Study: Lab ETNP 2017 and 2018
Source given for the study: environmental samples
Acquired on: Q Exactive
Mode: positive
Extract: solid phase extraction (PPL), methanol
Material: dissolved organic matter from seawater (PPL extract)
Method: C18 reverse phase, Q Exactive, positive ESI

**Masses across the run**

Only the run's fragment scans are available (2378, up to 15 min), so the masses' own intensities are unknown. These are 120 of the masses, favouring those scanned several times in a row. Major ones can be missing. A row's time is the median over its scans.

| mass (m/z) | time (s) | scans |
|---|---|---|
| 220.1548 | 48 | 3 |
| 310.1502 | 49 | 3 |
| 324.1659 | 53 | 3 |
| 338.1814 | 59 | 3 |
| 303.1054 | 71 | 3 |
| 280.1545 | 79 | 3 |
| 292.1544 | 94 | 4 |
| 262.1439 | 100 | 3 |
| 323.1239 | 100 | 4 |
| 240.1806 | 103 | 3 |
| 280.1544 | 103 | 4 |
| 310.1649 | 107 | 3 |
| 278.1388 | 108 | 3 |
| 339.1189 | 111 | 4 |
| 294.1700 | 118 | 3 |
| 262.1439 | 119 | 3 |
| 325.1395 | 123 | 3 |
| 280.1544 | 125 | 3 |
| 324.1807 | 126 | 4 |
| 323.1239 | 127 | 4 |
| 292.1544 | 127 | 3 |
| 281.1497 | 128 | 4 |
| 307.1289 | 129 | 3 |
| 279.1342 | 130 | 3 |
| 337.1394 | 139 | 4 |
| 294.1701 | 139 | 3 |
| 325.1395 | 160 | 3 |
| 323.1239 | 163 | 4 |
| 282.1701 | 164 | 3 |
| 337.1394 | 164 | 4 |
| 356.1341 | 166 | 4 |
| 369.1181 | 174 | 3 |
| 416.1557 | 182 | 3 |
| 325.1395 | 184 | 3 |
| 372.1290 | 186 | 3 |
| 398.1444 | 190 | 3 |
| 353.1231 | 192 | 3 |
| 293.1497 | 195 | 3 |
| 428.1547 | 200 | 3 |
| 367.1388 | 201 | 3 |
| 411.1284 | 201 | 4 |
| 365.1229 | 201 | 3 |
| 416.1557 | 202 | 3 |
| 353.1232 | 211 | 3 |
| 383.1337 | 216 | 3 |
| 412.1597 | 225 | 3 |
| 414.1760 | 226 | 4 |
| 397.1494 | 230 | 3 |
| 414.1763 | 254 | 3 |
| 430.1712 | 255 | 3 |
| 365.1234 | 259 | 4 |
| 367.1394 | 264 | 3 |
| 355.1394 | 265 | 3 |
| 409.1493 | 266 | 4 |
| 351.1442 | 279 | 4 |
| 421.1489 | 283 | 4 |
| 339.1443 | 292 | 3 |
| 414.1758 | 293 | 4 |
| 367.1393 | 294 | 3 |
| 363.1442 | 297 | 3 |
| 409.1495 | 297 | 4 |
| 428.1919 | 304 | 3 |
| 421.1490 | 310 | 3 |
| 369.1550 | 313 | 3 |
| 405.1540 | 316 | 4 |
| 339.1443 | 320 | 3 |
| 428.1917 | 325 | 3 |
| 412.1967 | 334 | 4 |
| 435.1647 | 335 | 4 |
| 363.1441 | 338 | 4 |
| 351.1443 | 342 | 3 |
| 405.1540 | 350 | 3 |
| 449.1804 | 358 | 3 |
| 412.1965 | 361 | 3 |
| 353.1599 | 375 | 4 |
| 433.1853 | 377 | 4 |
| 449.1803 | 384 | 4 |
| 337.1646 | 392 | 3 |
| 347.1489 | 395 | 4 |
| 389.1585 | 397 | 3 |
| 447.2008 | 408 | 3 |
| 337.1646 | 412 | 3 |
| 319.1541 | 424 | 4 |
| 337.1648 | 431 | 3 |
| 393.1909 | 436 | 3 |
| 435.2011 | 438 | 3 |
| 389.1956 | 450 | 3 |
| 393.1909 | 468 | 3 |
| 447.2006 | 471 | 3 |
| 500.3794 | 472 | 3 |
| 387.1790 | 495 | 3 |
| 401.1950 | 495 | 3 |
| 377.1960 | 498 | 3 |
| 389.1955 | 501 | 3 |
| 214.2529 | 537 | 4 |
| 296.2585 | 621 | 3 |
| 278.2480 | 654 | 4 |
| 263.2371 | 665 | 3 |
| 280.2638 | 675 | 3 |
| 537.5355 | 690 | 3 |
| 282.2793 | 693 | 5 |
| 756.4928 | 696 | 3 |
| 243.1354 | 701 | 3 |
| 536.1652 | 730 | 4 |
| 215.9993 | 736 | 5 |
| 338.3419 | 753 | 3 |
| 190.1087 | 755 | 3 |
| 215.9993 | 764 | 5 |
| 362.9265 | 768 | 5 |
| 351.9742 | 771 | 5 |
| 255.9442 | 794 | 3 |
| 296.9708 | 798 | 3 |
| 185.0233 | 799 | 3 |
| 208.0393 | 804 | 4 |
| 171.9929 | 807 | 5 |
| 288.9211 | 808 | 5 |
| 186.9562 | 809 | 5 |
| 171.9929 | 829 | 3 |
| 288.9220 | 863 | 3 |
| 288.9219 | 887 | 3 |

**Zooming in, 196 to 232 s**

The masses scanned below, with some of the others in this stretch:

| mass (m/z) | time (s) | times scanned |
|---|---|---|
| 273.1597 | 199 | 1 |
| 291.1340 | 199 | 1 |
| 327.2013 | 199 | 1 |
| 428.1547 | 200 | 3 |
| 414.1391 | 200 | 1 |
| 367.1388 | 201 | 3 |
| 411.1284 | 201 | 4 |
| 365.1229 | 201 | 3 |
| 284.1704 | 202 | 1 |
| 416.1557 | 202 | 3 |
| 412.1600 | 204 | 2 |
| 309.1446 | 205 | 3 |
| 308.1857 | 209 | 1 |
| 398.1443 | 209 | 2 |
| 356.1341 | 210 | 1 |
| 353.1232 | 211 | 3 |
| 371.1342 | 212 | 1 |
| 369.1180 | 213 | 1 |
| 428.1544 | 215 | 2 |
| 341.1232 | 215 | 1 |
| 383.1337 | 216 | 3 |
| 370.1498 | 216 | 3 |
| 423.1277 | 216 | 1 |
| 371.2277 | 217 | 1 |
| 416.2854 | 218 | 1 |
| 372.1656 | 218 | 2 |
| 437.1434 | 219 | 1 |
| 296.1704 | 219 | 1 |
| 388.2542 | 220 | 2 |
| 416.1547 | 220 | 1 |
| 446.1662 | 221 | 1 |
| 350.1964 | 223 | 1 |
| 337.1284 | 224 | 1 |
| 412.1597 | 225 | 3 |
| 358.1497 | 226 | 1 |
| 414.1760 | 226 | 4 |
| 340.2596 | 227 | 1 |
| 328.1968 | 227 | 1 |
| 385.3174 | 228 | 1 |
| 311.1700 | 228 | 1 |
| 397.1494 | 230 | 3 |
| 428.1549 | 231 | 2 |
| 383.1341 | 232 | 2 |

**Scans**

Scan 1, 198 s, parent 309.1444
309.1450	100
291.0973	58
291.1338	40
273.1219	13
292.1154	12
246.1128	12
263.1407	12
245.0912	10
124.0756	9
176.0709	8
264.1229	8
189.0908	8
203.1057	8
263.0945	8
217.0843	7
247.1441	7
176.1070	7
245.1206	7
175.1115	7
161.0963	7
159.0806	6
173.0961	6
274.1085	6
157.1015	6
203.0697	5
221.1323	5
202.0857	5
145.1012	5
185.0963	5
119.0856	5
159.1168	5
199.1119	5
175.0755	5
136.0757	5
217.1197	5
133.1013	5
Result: Composition C15H21N2O5+; not identified further.

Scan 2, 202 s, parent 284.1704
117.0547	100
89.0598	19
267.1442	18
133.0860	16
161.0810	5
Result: Tentatively COC(=O)COCCOCCOCCOCCO (C11H22O7, [M+NH4]+). Class: Carboxylic acids and derivatives.
Peaks: 267.1442 = C11H23O7+ (loss of NH3); 133.0860 = C6H13O3+; 117.0547 = C5H9O3+; 89.0598 = C4H9O2+
Chance of each structure for C11H22O7 [M+NH4]+: COC(=O)COCCOCCOCCOCCO 0.69; something else 0.31

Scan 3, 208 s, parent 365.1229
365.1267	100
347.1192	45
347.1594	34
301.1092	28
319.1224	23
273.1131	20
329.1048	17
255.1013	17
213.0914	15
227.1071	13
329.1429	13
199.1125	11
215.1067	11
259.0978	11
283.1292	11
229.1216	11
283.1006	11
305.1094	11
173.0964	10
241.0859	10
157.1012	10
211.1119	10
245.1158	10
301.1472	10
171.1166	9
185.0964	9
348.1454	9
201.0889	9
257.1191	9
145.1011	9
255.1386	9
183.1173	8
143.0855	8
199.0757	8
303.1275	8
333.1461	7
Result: Low-mass fragments fit 171.1166 C13H15+, 157.1012 C12H13+, 145.1011 C11H13+, 143.0855 C11H11+. Formula: undetermined. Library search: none.

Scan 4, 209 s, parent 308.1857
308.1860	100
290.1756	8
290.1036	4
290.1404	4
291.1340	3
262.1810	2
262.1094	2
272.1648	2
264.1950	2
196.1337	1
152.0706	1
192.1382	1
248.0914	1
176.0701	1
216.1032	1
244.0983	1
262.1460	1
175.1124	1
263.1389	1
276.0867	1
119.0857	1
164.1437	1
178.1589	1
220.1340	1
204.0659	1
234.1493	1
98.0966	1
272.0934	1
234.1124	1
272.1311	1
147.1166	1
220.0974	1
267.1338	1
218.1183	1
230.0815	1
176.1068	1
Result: Ion C17H26NO4+, likely [M+H]+ of C17H25NO4; structure open.
Peaks: 308.1860 = precursor; 290.1756 = C17H24NO3+ (loss of H2O); 272.1648 = C17H22NO2+ (loss of 2 H2O); 262.1810 = C16H24NO2+ (loss of CH2O2); 234.1493 = C14H20NO2+ (loss of C3H6O2); 234.1124 = C13H16NO3+ (loss of C4H10O); 220.1340 = C13H18NO2+ (loss of C4H8O2); 220.0974 = C12H14NO3+ (loss of C5H12O); 218.1183 = C13H16NO2+ (loss of C4H10O2); 196.1337 = C11H18NO2+; 192.1382 = C12H18NO+; 178.1589 = C12H20N+; 176.1068 = C11H14NO+; 176.0701 = C10H10NO2+; 175.1124 = C12H15O+; 164.1437 = C11H18N+; 152.0706 = C8H10NO2+; 147.1166 = C11H15+; 119.0857 = C9H11+; 98.0966 = C6H12N+

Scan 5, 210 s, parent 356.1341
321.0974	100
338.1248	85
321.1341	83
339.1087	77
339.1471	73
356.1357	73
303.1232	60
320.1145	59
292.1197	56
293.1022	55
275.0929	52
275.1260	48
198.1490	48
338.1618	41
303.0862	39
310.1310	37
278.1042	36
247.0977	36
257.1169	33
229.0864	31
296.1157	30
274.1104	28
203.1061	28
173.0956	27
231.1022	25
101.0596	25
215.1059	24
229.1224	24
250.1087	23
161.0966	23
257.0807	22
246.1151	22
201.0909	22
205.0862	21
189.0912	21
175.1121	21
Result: Composition C16H22NO8+; not identified further.

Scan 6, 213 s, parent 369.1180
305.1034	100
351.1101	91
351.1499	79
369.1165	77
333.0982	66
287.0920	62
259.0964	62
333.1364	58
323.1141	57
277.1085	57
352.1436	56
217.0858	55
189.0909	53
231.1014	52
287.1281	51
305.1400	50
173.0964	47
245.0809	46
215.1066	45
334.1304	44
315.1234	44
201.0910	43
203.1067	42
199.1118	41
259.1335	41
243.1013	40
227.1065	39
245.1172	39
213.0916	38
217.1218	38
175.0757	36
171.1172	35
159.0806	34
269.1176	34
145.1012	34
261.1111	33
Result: Best ion formula, uncertain: C17H21O9+.
Peaks: 369.1165 = precursor; 287.0920 = C16H15O5+; 259.0964 = C15H15O4+; 245.1172 = C15H17O3+; 245.0809 = C14H13O4+; 243.1013 = C15H15O3+; 231.1014 = C14H15O3+; 227.1065 = C15H15O2+; 217.1218 = C14H17O2+; 217.0858 = C13H13O3+; 215.1066 = C14H15O2+; 213.0916 = C14H13O2+; 203.1067 = C13H15O2+; 201.0910 = C13H13O2+; 199.1118 = C14H15O+; 189.0909 = C12H13O2+; 175.0757 = C11H11O2+; 173.0964 = C12H13O+; 171.1172 = C13H15+; 159.0806 = C11H11O+; 145.1012 = C11H13+

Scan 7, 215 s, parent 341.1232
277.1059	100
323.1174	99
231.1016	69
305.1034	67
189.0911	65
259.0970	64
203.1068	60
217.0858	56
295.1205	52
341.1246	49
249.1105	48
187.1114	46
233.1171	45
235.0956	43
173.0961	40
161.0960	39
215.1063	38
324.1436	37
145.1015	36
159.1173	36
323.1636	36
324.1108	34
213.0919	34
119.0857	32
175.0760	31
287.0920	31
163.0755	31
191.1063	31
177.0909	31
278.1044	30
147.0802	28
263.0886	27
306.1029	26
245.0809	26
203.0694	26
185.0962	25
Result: Ion C16H21O8+, likely [M+H]+ of C16H20O8; structure open.
Peaks: 341.1246 = precursor; 287.0920 = C16H15O5+ (loss of 3 H2O); 259.0970 = C15H15O4+; 245.0809 = C14H13O4+; 233.1171 = C14H17O3+; 231.1016 = C14H15O3+; 217.0858 = C13H13O3+; 215.1063 = C14H15O2+; 213.0919 = C14H13O2+; 203.1068 = C13H15O2+; 191.1063 = C12H15O2+; 189.0911 = C12H13O2+; 187.1114 = C13H15O+; 185.0962 = C13H13O+; 177.0909 = C11H13O2+; 175.0760 = C11H11O2+; 173.0961 = C12H13O+; 163.0755 = C10H11O2+; 161.0960 = C11H13O+; 159.1173 = C12H15+; 147.0802 = C10H11O+; 145.1015 = C11H13+; 119.0857 = C9H11+

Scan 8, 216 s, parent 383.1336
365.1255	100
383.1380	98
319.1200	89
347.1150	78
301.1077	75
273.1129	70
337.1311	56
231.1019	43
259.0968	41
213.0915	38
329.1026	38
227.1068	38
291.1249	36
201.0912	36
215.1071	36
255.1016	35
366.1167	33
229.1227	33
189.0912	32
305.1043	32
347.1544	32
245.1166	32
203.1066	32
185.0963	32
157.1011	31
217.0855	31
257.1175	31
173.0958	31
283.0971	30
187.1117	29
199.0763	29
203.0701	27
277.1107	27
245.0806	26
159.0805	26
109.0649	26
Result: Precursor loses 3 H2O to 329.1026, C6H12O6 to 203.0701. Low-mass fragments fit 173.0958 C12H13O+, 157.1011 C12H13+, 109.0649 C7H9O+. Formula: undetermined. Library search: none.

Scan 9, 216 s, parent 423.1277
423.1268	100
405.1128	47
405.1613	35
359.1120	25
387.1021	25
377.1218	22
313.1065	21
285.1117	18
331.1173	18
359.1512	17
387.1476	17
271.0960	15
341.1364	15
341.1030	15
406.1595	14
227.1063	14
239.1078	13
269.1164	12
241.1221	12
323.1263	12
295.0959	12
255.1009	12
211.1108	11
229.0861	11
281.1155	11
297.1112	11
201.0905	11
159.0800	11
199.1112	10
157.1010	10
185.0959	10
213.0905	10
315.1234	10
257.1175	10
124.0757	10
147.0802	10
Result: Precursor loses CH2O2 to 377.1218, CH2O2 + H2O to 359.1120. Low-mass fragments fit 157.1010 C12H13+, 147.0802 C10H11O+, 124.0757 C7H10NO+. Formula: undetermined. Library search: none.

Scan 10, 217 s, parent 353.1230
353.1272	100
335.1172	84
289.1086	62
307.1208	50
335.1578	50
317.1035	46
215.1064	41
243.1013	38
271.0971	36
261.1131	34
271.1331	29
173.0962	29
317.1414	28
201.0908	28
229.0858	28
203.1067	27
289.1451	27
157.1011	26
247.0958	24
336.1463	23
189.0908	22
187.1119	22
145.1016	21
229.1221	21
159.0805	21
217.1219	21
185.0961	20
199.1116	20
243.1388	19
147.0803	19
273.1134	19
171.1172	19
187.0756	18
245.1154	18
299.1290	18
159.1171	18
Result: Low-mass fragments fit 171.1172 C13H15+, 159.1171 C12H15+, 157.1011 C12H13+, 145.1016 C11H13+. Formula: undetermined. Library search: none.

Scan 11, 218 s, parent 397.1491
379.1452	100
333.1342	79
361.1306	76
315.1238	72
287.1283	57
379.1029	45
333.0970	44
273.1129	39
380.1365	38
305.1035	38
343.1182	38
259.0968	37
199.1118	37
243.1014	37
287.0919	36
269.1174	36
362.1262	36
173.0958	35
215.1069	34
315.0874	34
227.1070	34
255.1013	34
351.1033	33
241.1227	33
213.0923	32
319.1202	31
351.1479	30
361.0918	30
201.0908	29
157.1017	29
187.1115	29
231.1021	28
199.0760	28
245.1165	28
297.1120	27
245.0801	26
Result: Ion C19H25O9+, likely [M+H]+ of C19H24O9; structure open.
Peaks: 343.1182 = C19H19O6+ (loss of 3 H2O); 333.1342 = C18H21O6+ (loss of CH2O2 + H2O); 333.0970 = C17H17O7+; 315.1238 = C18H19O5+; 315.0874 = C17H15O6+; 297.1120 = C18H17O4+; 287.1283 = C17H19O4+; 287.0919 = C16H15O5+; 273.1129 = C16H17O4+; 269.1174 = C17H17O3+; 259.0968 = C15H15O4+; 255.1013 = C16H15O3+; 245.1165 = C15H17O3+; 245.0801 = C14H13O4+; 243.1014 = C15H15O3+; 241.1227 = C16H17O2+; 231.1021 = C14H15O3+; 227.1070 = C15H15O2+; 215.1069 = C14H15O2+; 201.0908 = C13H13O2+; 199.1118 = C14H15O+; 199.0760 = C13H11O2+; 187.1115 = C13H15O+; 173.0958 = C12H13O+; 157.1017 = C12H13+

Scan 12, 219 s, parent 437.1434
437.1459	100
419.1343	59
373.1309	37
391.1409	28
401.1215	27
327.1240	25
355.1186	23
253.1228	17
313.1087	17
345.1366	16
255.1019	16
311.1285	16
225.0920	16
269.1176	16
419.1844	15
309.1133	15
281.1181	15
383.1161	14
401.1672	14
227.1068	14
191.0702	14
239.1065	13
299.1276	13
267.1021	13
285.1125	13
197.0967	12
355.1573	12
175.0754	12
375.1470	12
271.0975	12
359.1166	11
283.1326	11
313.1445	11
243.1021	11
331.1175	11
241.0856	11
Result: Probably not a sample metabolite as such: calcium adduct ion, CaC15H29N2O10+.

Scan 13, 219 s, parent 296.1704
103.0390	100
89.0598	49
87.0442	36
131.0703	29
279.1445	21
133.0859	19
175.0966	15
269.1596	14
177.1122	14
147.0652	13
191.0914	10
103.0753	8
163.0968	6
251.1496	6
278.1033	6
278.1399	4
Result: Tentatively 1,4,7,10,13,16-hexaoxacyclooctadecan-2-one, O=C1COCCOCCOCCOCCOCCO1 (C12H22O7, [M+NH4]+).
Peaks: 279.1445 = C12H23O7+ (loss of NH3); 269.1596 = C11H25O7+ (loss of HCN); 251.1496 = C11H23O6+ (loss of CH3NO); 191.0914 = C8H15O5+; 177.1122 = C8H17O4+; 175.0966 = C8H15O4+; 163.0968 = C7H15O4+; 147.0652 = C6H11O4+; 133.0859 = C6H13O3+; 131.0703 = C6H11O3+; 103.0753 = C5H11O2+; 103.0390 = C4H7O3+; 89.0598 = C4H9O2+; 87.0442 = C4H7O2+
Chance of each structure for C12H22O7 [M+NH4]+: 1,4,7,10,13,16-hexaoxacyclooctadecan-2-one, O=C1COCCOCCOCCOCCOCCO1 0.66; something else 0.34

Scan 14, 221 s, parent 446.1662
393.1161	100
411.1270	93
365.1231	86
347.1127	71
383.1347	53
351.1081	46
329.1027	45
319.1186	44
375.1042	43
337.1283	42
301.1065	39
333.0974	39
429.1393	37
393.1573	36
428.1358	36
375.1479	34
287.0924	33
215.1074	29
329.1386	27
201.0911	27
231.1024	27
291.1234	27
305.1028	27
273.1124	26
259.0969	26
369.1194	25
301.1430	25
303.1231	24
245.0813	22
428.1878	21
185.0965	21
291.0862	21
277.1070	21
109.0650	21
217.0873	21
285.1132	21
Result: Ion C19H28NO11+, likely [M+NH4]+ of C19H24O11; structure open.
Peaks: 429.1393 = C19H25O11+ (loss of NH3); 383.1347 = C18H23O9+ (loss of CH5NO2); 369.1194 = C17H21O9+ (loss of C2H7NO2); 365.1231 = C18H21O8+; 351.1081 = C17H19O8+; 347.1127 = C18H19O7+; 337.1283 = C17H21O7+; 333.0974 = C17H17O7+; 329.1027 = C18H17O6+; 319.1186 = C17H19O6+; 305.1028 = C16H17O6+; 303.1231 = C17H19O5+; 301.1430 = C18H21O4+; 301.1065 = C17H17O5+; 291.1234 = C16H19O5+; 287.0924 = C16H15O5+; 285.1132 = C17H17O4+; 277.1070 = C15H17O5+; 273.1124 = C16H17O4+; 245.0813 = C14H13O4+; 231.1024 = C14H15O3+; 215.1074 = C14H15O2+; 201.0911 = C13H13O2+; 185.0965 = C13H13O+; 109.0650 = C7H9O+

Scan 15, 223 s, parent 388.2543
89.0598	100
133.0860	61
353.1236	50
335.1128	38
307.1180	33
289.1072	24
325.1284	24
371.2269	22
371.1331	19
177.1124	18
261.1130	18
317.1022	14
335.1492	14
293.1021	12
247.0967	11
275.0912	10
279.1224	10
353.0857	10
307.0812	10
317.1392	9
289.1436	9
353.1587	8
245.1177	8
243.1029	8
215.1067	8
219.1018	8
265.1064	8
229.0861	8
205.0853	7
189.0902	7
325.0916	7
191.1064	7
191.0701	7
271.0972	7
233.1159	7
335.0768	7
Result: Best ion formula, uncertain: C16H38NO9+. This scan alone may not settle the call.

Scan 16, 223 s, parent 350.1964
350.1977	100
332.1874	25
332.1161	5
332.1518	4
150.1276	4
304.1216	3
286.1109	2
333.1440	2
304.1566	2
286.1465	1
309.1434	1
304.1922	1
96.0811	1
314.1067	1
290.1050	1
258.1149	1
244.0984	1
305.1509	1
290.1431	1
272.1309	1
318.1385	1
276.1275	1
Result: Low-mass fragments fit 150.1276 C10H16N+, 96.0811 C6H10N+. Formula: undetermined. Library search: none.

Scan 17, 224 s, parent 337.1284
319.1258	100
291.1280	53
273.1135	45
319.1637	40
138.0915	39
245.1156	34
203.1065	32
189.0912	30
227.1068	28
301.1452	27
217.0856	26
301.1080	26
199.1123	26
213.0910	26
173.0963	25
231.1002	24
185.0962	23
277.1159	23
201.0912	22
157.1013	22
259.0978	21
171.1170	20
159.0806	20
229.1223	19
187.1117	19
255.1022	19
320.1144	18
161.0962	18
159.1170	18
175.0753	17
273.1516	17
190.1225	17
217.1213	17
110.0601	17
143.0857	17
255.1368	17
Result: Precursor loses 2 H2O to 301.1080, CH2O2 + H2O to 273.1135, C6H10O5 to 175.0753, C6H8O6 to 161.0962. Low-mass fragments fit 171.1170 C13H15+, 159.1170 C12H15+, 157.1013 C12H13+, 143.0857 C11H11+, 138.0915 C8H12NO+, 110.0601 C6H8NO+. Formula: undetermined. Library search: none.

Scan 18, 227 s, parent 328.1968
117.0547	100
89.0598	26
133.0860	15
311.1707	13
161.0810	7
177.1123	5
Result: [M+NH4]+ of C13H26O8, probably COC(=O)COCCOCCOCCOCCOCCO. Class: Carboxylic acids and derivatives.
Peaks: 311.1707 = C13H27O8+ (loss of NH3); 177.1123 = C8H17O4+ (*CCOCCOCCOCCO); 161.0810 = C7H13O4+; 133.0860 = C6H13O3+ (*CCOCCOCCO); 117.0547 = C5H9O3+; 89.0598 = C4H9O2+ (*CCOCCO)
Chance of each structure for C13H26O8 [M+NH4]+: COC(=O)COCCOCCOCCOCCOCCO 0.73; something else 0.27

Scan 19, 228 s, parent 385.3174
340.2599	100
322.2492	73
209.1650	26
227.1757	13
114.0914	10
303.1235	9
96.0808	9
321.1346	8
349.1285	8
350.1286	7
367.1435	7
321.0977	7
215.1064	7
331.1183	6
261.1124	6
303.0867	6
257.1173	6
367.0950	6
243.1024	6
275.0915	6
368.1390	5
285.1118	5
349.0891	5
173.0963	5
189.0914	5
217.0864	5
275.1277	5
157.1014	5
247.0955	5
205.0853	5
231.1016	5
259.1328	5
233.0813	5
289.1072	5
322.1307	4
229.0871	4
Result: Precursor loses C2H7N to 340.2599. Low-mass fragments fit 114.0914 C6H12NO+, 96.0808 C6H10N+. Ranked ion formulas (unconfirmed): C20H41N4O3+ 0.19. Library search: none.

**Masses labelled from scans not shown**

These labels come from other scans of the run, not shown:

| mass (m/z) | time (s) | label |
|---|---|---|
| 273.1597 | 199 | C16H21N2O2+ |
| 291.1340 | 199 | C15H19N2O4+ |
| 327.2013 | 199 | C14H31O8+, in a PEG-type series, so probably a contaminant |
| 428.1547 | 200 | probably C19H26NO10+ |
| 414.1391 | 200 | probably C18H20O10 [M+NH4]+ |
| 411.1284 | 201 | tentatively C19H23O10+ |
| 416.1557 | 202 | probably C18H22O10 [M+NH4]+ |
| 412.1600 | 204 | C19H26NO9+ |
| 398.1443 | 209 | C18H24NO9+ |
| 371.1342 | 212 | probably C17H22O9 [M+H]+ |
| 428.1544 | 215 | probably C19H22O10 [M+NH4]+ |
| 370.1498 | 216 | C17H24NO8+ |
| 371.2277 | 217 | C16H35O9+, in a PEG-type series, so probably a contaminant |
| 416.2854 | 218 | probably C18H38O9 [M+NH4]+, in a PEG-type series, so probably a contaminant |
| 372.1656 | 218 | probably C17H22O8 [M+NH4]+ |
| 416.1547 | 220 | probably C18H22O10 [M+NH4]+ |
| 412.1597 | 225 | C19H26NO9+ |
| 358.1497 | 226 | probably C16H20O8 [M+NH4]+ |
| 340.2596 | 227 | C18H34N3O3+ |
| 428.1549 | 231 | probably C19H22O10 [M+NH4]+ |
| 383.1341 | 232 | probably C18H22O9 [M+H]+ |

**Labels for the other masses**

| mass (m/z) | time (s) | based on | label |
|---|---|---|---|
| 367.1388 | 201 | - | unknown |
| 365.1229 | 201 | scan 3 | unknown |
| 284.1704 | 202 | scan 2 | tentatively COC(=O)COCCOCCOCCOCCO, C11H22O7 [M+NH4]+, usually a lab contaminant |
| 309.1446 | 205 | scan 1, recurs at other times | probably C15H21N2O5+ (perhaps background, or a peak's tail) |
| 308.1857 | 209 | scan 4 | probably C17H25NO4 [M+H]+ |
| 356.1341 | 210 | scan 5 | probably C16H22NO8+ |
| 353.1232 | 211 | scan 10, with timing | probably [M+H-H2O]+ of the molecule that gives 371.1342 (C17H22O9) |
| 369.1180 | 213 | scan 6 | tentatively C17H21O9+ |
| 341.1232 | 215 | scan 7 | probably C16H20O8 [M+H]+ |
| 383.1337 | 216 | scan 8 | unknown |
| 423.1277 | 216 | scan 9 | unknown |
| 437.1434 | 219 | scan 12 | probably a calcium adduct ion |
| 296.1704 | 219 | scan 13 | tentatively 1,4,7,10,13,16-hexaoxacyclooctadecan-2-one, C12H22O7 [M+NH4]+, usually a lab contaminant |
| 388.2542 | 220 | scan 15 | tentatively C16H38NO9+, in a PEG-type series, so probably a contaminant |
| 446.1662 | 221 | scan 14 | probably C19H24O11 [M+NH4]+ |
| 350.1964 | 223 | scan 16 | unknown |
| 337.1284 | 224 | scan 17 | unknown |
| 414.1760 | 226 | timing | probably [M+NH4]+ of the molecule that gives 397.1494 (C19H24O9) |
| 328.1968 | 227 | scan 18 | likely COC(=O)COCCOCCOCCOCCOCCO, C13H26O8 [M+NH4]+, usually a lab contaminant |
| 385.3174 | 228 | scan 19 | unknown |
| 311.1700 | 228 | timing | probably [M+H]+ of the molecule that gives 328.1968 (likely COC(=O)COCCOCCOCCOCCOCCO), usually a lab contaminant |
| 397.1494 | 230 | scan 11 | probably C19H24O9 [M+H]+ |

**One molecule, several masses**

- At 212 s, 2 masses probably come from one molecule, C17H22O9: 371.1342 [M+H]+ and 353.1232 [M+H-H2O]+.
- At 227 s, 2 masses probably come from one molecule, likely COC(=O)COCCOCCOCCOCCOCCO (C13H26O8), usually a lab contaminant: 328.1968 [M+NH4]+ and 311.1700 [M+H]+.
- At 230 s, 2 masses probably come from one molecule, C19H24O9: 397.1494 [M+H]+ and 414.1760 [M+NH4]+.